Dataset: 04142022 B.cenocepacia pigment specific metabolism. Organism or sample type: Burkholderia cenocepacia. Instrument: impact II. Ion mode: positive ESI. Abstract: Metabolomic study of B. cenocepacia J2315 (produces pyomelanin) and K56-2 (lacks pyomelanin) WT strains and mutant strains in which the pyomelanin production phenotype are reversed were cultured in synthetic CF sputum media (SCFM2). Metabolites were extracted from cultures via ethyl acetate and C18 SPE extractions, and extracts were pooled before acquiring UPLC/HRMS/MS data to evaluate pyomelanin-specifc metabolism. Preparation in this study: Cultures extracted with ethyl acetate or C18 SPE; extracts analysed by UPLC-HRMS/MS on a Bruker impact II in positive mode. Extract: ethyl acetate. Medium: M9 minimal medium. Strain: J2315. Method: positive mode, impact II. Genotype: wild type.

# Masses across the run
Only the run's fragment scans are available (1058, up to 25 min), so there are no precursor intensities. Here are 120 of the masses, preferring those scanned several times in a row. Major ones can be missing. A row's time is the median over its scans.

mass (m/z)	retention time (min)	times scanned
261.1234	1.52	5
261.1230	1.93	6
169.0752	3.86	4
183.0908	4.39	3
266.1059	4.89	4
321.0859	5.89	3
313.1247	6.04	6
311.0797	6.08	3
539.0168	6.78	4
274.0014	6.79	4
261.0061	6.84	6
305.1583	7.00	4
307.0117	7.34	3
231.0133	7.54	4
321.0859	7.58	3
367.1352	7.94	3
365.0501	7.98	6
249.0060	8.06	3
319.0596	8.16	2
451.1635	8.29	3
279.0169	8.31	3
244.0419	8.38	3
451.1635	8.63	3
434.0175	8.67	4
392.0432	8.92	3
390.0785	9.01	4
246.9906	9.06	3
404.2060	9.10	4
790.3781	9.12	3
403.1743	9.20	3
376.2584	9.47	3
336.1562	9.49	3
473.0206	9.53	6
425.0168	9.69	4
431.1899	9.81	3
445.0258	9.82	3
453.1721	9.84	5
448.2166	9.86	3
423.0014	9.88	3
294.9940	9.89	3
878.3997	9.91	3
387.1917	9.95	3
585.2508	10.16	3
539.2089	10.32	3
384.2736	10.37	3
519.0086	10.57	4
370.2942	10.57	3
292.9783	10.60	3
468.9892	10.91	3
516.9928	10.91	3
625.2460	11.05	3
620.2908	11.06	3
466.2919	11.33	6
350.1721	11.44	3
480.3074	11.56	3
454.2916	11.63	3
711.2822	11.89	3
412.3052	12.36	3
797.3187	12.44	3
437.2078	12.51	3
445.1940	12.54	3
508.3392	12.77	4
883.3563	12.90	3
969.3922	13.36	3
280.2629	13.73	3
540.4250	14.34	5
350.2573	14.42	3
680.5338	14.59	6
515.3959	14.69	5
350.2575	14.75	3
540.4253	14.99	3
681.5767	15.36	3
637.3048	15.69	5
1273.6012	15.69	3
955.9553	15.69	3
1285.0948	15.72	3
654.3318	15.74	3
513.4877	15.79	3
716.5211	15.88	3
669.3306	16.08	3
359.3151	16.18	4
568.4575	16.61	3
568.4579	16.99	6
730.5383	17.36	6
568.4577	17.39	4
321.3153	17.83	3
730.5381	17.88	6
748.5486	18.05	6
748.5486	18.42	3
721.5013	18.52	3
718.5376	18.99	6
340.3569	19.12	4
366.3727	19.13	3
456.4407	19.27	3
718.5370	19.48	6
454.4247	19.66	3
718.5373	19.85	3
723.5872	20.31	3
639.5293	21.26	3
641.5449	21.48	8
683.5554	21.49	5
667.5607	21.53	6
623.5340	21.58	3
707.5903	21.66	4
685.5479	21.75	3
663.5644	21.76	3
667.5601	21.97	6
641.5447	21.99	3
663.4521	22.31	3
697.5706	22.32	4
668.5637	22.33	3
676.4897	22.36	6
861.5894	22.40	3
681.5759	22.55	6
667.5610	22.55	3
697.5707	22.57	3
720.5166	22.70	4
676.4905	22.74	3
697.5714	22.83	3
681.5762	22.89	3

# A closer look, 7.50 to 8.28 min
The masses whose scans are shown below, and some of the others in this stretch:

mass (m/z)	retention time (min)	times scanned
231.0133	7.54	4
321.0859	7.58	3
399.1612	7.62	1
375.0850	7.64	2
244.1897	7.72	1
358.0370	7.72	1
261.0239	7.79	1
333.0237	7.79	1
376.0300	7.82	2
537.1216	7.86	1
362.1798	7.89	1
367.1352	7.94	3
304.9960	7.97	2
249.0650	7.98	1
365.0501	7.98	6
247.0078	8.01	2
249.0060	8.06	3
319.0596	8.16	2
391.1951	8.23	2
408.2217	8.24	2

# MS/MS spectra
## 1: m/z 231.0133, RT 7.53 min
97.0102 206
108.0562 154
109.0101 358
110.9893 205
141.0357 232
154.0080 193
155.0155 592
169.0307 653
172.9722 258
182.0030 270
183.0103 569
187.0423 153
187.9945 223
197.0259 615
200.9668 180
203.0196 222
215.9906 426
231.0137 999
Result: Precursor loses H2S to 197.0259, CH4S to 183.0103. Formula candidates: C9H11O3S2+, score 0.86. Top candidate: [M+H]+ of C9H10O3S2. Under C9H11O3S2+: assigned product ions: 203.0196 C8H11O2S2+, 200.9668 C7H5O3S2+, 197.0259 C9H9O3S+, 187.0423 C8H11O3S+, 183.0103 C8H7O3S+, 172.9722 C6H5O2S2+, 169.0307 C8H9O2S+, 155.0155 C7H7O2S+, 141.0357 C7H9OS+, 110.9893 C5H3OS+, 109.0101 C6H5S+, 97.0102 C5H5S+.

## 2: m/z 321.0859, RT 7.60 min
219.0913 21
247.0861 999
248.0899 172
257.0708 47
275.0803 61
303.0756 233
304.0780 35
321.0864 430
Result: Likely formula C18H12N2O4 ([M+H]+, ion C18H13N2O4+).
Peaks: 247.0861 = C16H11N2O+ (C2H2O3 lost); 257.0708 = C17H9N2O+ (CH2O2 + H2O lost); 275.0803 = C17H11N2O2+ (CH2O2 lost); 303.0756 = C18H11N2O3+ (H2O lost); 321.0864 = C18H13N2O4+ precursor

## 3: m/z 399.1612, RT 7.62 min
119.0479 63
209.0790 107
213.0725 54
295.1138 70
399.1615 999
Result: Tentative composition C17H28NaO9+.
Peaks: 119.0479 = C8H7O+; 209.0790 = C11H13O4+; 213.0725 = C8H14NaO5+; 295.1138 = C13H20NaO6+; 399.1615 = C17H28NaO9+ precursor

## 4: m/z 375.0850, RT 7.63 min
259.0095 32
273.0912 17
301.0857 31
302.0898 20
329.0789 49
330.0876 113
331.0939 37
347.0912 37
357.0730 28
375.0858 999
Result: Likely formula C22H14O6 ([M+H]+, ion C22H15O6+).
Peaks: 273.0912 = C19H13O2+; 301.0857 = C20H13O3+ (C2H2O3 lost); 329.0789 = C21H13O4+ (CH2O2 lost); 330.0876 = C21H14O4+•; 347.0912 = C21H15O5+ (CO lost); 357.0730 = C22H13O5+ (H2O lost); 375.0858 = C22H15O6+ precursor

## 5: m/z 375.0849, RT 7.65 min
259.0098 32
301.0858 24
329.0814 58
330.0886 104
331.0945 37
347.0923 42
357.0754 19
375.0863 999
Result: Likely formula C22H14O6 ([M+H]+, ion C22H15O6+).
Peaks: 301.0858 = C20H13O3+ (C2H2O3 lost); 329.0814 = C21H13O4+ (CH2O2 lost); 330.0886 = C21H14O4+•; 357.0754 = C22H13O5+ (H2O lost); 375.0863 = C22H15O6+ precursor

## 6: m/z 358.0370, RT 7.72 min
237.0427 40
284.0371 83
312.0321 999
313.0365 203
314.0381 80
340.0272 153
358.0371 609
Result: Precursor loses H2O to 340.0272, CH2O2 to 312.0321.

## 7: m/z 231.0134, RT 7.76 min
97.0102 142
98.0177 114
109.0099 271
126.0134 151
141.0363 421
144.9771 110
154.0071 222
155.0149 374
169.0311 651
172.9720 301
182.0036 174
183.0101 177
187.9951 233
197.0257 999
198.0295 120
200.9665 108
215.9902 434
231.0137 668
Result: Precursor loses H2S to 197.0257, CH4S to 183.0101. Formula candidates: C9H11O3S2+, score 0.78. Top candidate: [M+H]+ of C9H10O3S2. Under C9H11O3S2+: peaks explained: 200.9665 C7H5O3S2+, 197.0257 C9H9O3S+, 183.0101 C8H7O3S+, 172.9720 C6H5O2S2+, 169.0311 C8H9O2S+, 155.0149 C7H7O2S+, 144.9771 C5H5OS2+, 141.0363 C7H9OS+, 109.0099 C6H5S+, 97.0102 C5H5S+.

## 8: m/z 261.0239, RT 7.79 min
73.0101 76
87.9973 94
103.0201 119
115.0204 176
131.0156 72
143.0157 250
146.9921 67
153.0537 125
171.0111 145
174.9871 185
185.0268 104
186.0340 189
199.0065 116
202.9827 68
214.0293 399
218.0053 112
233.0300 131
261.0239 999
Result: Formula candidates: C10H13O4S2+, score 0.61. Top candidate: [M+H]+ of C10H12O4S2. Under C10H13O4S2+: fragments: 233.0300 C9H13O3S2+, 202.9827 C7H7O3S2+, 185.0268 C8H9O3S+, 174.9871 C6H7O2S2+, 171.0111 C7H7O3S+, 153.0537 C8H9O3+, 146.9921 C5H7OS2+, 143.0157 C6H7O2S+, 131.0156 C5H7O2S+, 115.0204 C5H7OS+, 103.0201 C4H7OS+, 73.0101 C3H5S+.

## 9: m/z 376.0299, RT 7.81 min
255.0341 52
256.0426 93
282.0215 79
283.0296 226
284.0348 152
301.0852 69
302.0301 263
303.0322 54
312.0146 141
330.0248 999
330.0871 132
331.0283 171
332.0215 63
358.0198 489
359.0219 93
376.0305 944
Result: Likely formula C17H13NO5S2 ([M+H]+, ion C17H14NO5S2+).
Peaks: 256.0426 = C14H10NO2S+; 282.0215 = C15H8NO3S+ (C2H6O2S lost); 283.0296 = C15H9NO3S+•; 284.0348 = C15H10NO3S+ (C2H4O2S lost); 302.0301 = C15H12NO2S2+ (C2H2O3 lost); 312.0146 = C16H10NO2S2+ (CH2O2 + H2O lost); 330.0248 = C16H12NO3S2+ (CH2O2 lost); 358.0198 = C17H12NO4S2+ (H2O lost); 376.0305 = C17H14NO5S2+ precursor

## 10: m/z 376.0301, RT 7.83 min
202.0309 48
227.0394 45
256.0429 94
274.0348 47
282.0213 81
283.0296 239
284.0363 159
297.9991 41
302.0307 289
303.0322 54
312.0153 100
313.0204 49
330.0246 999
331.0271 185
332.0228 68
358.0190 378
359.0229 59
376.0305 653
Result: Likely formula C17H13NO5S2 ([M+H]+, ion C17H14NO5S2+).
Peaks: 202.0309 = C11H8NOS+; 256.0429 = C14H10NO2S+; 274.0348 = C14H12NOS2+; 282.0213 = C15H8NO3S+ (C2H6O2S lost); 283.0296 = C15H9NO3S+•; 284.0363 = C15H10NO3S+ (C2H4O2S lost); 297.9991 = C15H8NO2S2+ (C2H6O3 lost); 302.0307 = C15H12NO2S2+ (C2H2O3 lost); 312.0153 = C16H10NO2S2+ (CH2O2 + H2O lost); 330.0246 = C16H12NO3S2+ (CH2O2 lost); 358.0190 = C17H12NO4S2+ (H2O lost); 376.0305 = C17H14NO5S2+ precursor

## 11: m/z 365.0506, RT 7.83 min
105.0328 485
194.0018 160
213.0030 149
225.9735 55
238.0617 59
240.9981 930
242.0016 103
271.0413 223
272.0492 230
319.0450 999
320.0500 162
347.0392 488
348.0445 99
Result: Precursor loses H2O to 347.0392, CH2O2 to 319.0450.

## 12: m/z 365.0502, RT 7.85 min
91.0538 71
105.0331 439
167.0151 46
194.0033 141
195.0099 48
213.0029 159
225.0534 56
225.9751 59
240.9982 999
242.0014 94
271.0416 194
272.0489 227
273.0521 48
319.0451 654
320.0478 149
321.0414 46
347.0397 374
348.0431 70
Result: Precursor loses H2O to 347.0397, CH2O2 to 319.0451. By mass alone: 91.0538 C7H7+.

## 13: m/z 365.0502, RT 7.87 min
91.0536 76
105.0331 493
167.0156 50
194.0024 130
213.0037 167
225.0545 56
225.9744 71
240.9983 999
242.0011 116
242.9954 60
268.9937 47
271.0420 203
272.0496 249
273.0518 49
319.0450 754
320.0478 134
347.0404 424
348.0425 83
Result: Precursor loses H2O to 347.0404, CH2O2 to 319.0450. By mass alone: 91.0536 C7H7+.

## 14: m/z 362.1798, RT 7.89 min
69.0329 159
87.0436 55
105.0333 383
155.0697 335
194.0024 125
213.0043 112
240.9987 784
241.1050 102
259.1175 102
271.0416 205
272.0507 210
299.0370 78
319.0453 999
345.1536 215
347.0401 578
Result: Tentative composition C16H28NO8+. This ion alone may not settle the call. Some main peaks are unassigned, so the spectrum may be mixed.

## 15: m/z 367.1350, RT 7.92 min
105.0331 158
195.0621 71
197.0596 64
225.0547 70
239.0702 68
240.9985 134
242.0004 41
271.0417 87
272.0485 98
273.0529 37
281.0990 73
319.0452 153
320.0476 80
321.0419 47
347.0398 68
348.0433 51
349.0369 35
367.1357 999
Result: [M+Na]+ of C16H24O8; a weak lead is CC1CC(=O)OC(C)CC(=O)OC(C)CC(=O)OC(C)CC(=O)O1 or something close to it.
Possible structures for C16H24O8 [M+Na]+ (probability): 0.36 CC1CC(=O)OC(C)CC(=O)OC(C)CC(=O)OC(C)CC(=O)O1; 0.07 CCC1OC(=O)C(CC)OC(=O)C(CC)OC(=O)C(CC)OC1=O; 0.57 not listed
Peaks: 105.0331 = C7H5O+; 195.0621 = C8H12NaO4+; 197.0596 = C13H9O2+; 225.0547 = C14H9O3+; 239.0702 = C15H11O3+; 271.0417 = C9H12NaO8+ (C7H12 lost); 281.0990 = C12H18NaO6+ (C4H6O2 lost); 367.1357 = C16H24NaO8+ precursor

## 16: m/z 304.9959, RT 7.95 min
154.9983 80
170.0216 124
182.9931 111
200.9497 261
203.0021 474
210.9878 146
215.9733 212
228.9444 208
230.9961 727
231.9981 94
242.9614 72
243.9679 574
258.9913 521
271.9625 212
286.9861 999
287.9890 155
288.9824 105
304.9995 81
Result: Tentative composition C11H13O4S3+.
Possible structures for C11H12O4S3 [M+H]+ (probability): 0.12 CSC1=C(CC(=O)O)C(=O)C(SC)=C(SC)C1=O (in silico); 0.88 not listed
Peaks: 154.9983 = C7H7S2+; 170.0216 = C8H10S2+•; 182.9931 = C8H7OS2+; 200.9497 = C7H5OS3+; 203.0021 = C8H11S3+; 210.9878 = C9H7O2S2+ (C2H6O2S lost); 215.9733 = C8H8OS3+•; 228.9444 = C8H5O2S3+ (C3H8O2 lost); 230.9961 = C9H11OS3+ (C2H2O3 lost); 243.9679 = C9H8O2S3+•; 258.9913 = C10H11O2S3+ (CH2O2 lost); 271.9625 = C10H8O3S3+•; 286.9861 = C11H11O3S3+ (H2O lost); 304.9995 = C11H13O4S3+ precursor

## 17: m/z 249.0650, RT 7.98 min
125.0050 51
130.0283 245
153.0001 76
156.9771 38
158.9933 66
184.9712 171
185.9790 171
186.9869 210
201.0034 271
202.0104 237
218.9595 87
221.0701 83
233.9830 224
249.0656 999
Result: The ion is C15H9N2O2+.

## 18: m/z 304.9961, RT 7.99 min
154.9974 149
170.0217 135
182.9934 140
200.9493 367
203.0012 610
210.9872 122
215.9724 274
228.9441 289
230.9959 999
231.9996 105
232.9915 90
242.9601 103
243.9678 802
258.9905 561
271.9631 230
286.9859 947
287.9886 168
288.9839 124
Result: Tentative composition C11H13O4S3+.
Possible structures for C11H12O4S3 [M+H]+ (probability): 0.12 CSC1=C(CC(=O)O)C(=O)C(SC)=C(SC)C1=O (in silico); 0.88 not listed
Peaks: 154.9974 = C7H7S2+; 170.0217 = C8H10S2+•; 182.9934 = C8H7OS2+; 200.9493 = C7H5OS3+; 203.0012 = C8H11S3+; 210.9872 = C9H7O2S2+ (C2H6O2S lost); 215.9724 = C8H8OS3+•; 228.9441 = C8H5O2S3+ (C3H8O2 lost); 230.9959 = C9H11OS3+ (C2H2O3 lost); 232.9915 = C8H9O4S2+ (C3H4S lost); 242.9601 = C9H7O2S3+ (C2H6O2 lost); 243.9678 = C9H8O2S3+•; 258.9905 = C10H11O2S3+ (CH2O2 lost); 271.9631 = C10H8O3S3+•; 286.9859 = C11H11O3S3+ (H2O lost)

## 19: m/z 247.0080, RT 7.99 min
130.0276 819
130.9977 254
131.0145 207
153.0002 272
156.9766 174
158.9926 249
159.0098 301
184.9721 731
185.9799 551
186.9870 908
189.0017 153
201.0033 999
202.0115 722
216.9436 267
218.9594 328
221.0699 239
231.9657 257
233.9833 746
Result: Precursor loses CH2O2 to 201.0033, C2H4O2 to 186.9870.

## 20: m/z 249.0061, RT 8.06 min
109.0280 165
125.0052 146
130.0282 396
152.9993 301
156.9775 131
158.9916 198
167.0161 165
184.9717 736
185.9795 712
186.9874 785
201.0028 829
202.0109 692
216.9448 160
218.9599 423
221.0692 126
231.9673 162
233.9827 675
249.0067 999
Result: Likely formula C9H12O2S3 ([M+H]+, ion C9H13O2S3+). Class: Phenols.
Peaks: 109.0280 = C6H5O2+; 125.0052 = C6H5OS+; 152.9993 = C7H5O2S+; 156.9775 = C6H5OS2+ (C3H8OS lost); 167.0161 = C8H7O2S+; 184.9717 = C7H5O2S2+; 185.9795 = C7H6O2S2+•; 186.9874 = C7H7O2S2+ (C2H6S lost); 201.0028 = C8H9O2S2+ (CH4S lost); 202.0109 = C8H10O2S2+•; 218.9599 = C7H7O2S3+ (C2H6 lost); 233.9827 = C8H10O2S3+•; 249.0067 = C9H13O2S3+ precursor

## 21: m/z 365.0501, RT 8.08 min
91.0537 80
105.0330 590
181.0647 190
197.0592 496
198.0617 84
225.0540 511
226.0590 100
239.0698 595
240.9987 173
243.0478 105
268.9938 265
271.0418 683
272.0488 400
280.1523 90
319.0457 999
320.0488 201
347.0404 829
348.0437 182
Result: Precursor loses H2O to 347.0404, CH2O2 to 319.0457. By mass alone: 91.0537 C7H7+.

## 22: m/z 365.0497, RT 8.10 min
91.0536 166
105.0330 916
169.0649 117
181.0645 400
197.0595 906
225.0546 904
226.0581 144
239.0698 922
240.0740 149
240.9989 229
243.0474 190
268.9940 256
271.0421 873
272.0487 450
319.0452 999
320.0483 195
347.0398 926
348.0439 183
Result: Precursor loses H2O to 347.0398, CH2O2 to 319.0452. Formula candidates: C17H12ClF2N2O3+, score 0.73. Top candidate: [M+H]+ of C17H11ClF2N2O3. Under C17H12ClF2N2O3+: assigned product ions: 347.0398 C17H10ClF2N2O2+, 319.0452 C16H10ClF2N2O+, 239.0698 C15H11O3+, 225.0546 C14H9O3+, 105.0330 C7H5O+, 91.0536 C7H7+.

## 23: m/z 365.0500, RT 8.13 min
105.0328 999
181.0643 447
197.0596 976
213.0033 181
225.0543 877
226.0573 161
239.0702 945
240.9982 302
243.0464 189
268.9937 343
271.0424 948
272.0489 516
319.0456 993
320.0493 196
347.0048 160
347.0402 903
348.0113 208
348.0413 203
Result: Precursor loses H2O to 347.0402, CH2O2 to 319.0456. Formula candidates: C17H17O5S2+, score 0.41.

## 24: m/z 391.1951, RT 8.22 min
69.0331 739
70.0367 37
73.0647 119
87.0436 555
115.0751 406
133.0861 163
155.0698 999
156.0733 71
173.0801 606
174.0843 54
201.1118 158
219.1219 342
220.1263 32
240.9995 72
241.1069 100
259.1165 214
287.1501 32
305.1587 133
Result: The ion is C18H31O9+. This ion alone may not settle the call.
Peaks: 69.0331 = C4H5O+; 73.0647 = C4H9O+; 87.0436 = C4H7O2+; 115.0751 = C6H11O2+; 133.0861 = C6H13O3+; 155.0698 = C8H11O3+; 173.0801 = C8H13O4+; 201.1118 = C10H17O4+; 219.1219 = C10H19O5+; 241.1069 = C12H17O5+; 259.1165 = C12H19O6+; 305.1587 = C14H25O7+ (C4H6O2 lost)

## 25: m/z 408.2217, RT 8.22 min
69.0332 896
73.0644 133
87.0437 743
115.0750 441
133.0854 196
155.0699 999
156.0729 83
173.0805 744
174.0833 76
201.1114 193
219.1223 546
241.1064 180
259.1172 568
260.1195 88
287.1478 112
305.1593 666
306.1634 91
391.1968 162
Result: Likely formula C18H30O9 ([M+NH4]+, ion C18H34NO9+). Class: Carboxylic acids and derivatives.
Possible structures for C18H30O9 [M+NH4]+ (probability): 0.21 CCOC(=O)CC(C)OC(=O)CC(C)OC(=O)CC(C)OC(=O)CC(C)O (in silico); 0.79 not listed
Peaks: 69.0332 = C4H5O+; 73.0644 = C4H9O+; 87.0437 = C4H7O2+; 115.0750 = C6H11O2+; 133.0854 = C6H13O3+; 155.0699 = C8H11O3+; 173.0805 = C8H13O4+; 201.1114 = C10H17O4+; 219.1223 = C10H19O5+; 259.1172 = C12H19O6+; 287.1478 = C14H23O6+; 305.1593 = C14H25O7+; 391.1968 = C18H31O9+ (NH3 lost)

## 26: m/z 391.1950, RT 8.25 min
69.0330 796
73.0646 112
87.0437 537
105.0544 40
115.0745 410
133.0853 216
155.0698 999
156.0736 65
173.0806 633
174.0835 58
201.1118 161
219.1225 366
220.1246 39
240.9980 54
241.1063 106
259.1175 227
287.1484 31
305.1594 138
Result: Comes out with scan 25, and together they fit one molecule, C18H30O9, as [M+NH4]+ there and [M+H]+ here. The ion is then C18H31O9+.
Peaks: 69.0330 = C4H5O+; 73.0646 = C4H9O+; 87.0437 = C4H7O2+; 115.0745 = C6H11O2+; 133.0853 = C6H13O3+; 155.0698 = C8H11O3+; 173.0806 = C8H13O4+; 201.1118 = C10H17O4+; 219.1225 = C10H19O5+; 241.1063 = C12H17O5+; 259.1175 = C12H19O6+; 305.1594 = C14H25O7+ (C4H6O2 lost)

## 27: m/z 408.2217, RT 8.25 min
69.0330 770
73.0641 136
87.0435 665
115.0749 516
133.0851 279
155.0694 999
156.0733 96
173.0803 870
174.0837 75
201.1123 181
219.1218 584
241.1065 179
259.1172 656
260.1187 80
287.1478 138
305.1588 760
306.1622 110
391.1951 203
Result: Likely formula C18H30O9 ([M+NH4]+, ion C18H34NO9+). Class: Carboxylic acids and derivatives.
Possible structures for C18H30O9 [M+NH4]+ (probability): 0.21 CCOC(=O)CC(C)OC(=O)CC(C)OC(=O)CC(C)OC(=O)CC(C)O (in silico); 0.79 not listed
Peaks: 69.0330 = C4H5O+; 73.0641 = C4H9O+; 87.0435 = C4H7O2+; 115.0749 = C6H11O2+; 133.0851 = C6H13O3+; 155.0694 = C8H11O3+; 173.0803 = C8H13O4+; 201.1123 = C10H17O4+; 219.1218 = C10H19O5+; 259.1172 = C12H19O6+; 287.1478 = C14H23O6+; 305.1588 = C14H25O7+; 391.1951 = C18H31O9+ (NH3 lost)

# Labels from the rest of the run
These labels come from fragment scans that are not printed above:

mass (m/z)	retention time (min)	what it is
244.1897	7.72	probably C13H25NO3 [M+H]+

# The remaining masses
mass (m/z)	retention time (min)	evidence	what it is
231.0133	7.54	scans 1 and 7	unknown
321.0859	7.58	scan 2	probably C18H12N2O4 [M+H]+
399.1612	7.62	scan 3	tentatively C17H28NaO9+
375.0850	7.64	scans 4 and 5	probably C22H14O6 [M+H]+
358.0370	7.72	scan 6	unknown
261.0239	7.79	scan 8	unknown
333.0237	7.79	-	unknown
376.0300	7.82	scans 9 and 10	probably C17H13NO5S2 [M+H]+
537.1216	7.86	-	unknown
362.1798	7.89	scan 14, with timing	probably [M+NH4]+ of the molecule that gives 367.1352 (tentatively CC1CC(=O)OC(C)CC(=O)OC(C)CC(=O)OC(C)CC(=O)O1 or an isomer)
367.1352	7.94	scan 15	tentatively CC1CC(=O)OC(C)CC(=O)OC(C)CC(=O)OC(C)CC(=O)O1 or an isomer, C16H24O8 [M+Na]+
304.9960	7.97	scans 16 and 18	tentatively C11H13O4S3+
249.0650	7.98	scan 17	probably C15H9N2O2+
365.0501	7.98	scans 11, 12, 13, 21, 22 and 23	unknown
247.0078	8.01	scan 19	unknown
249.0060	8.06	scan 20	probably C9H12O2S3 [M+H]+
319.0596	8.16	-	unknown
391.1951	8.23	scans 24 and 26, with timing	probably [M+H]+ of the molecule that gives 408.2217 (C18H30O9)
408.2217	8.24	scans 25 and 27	probably C18H30O9 [M+NH4]+

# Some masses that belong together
- At 7.94 min, 2 masses probably come from one molecule, tentatively CC1CC(=O)OC(C)CC(=O)OC(C)CC(=O)OC(C)CC(=O)O1 or an isomer (C16H24O8): 367.1352 [M+Na]+ and 362.1798 [M+NH4]+.
- At 8.24 min, 2 masses probably come from one molecule, C18H30O9: 408.2217 [M+NH4]+ and 391.1951 [M+H]+.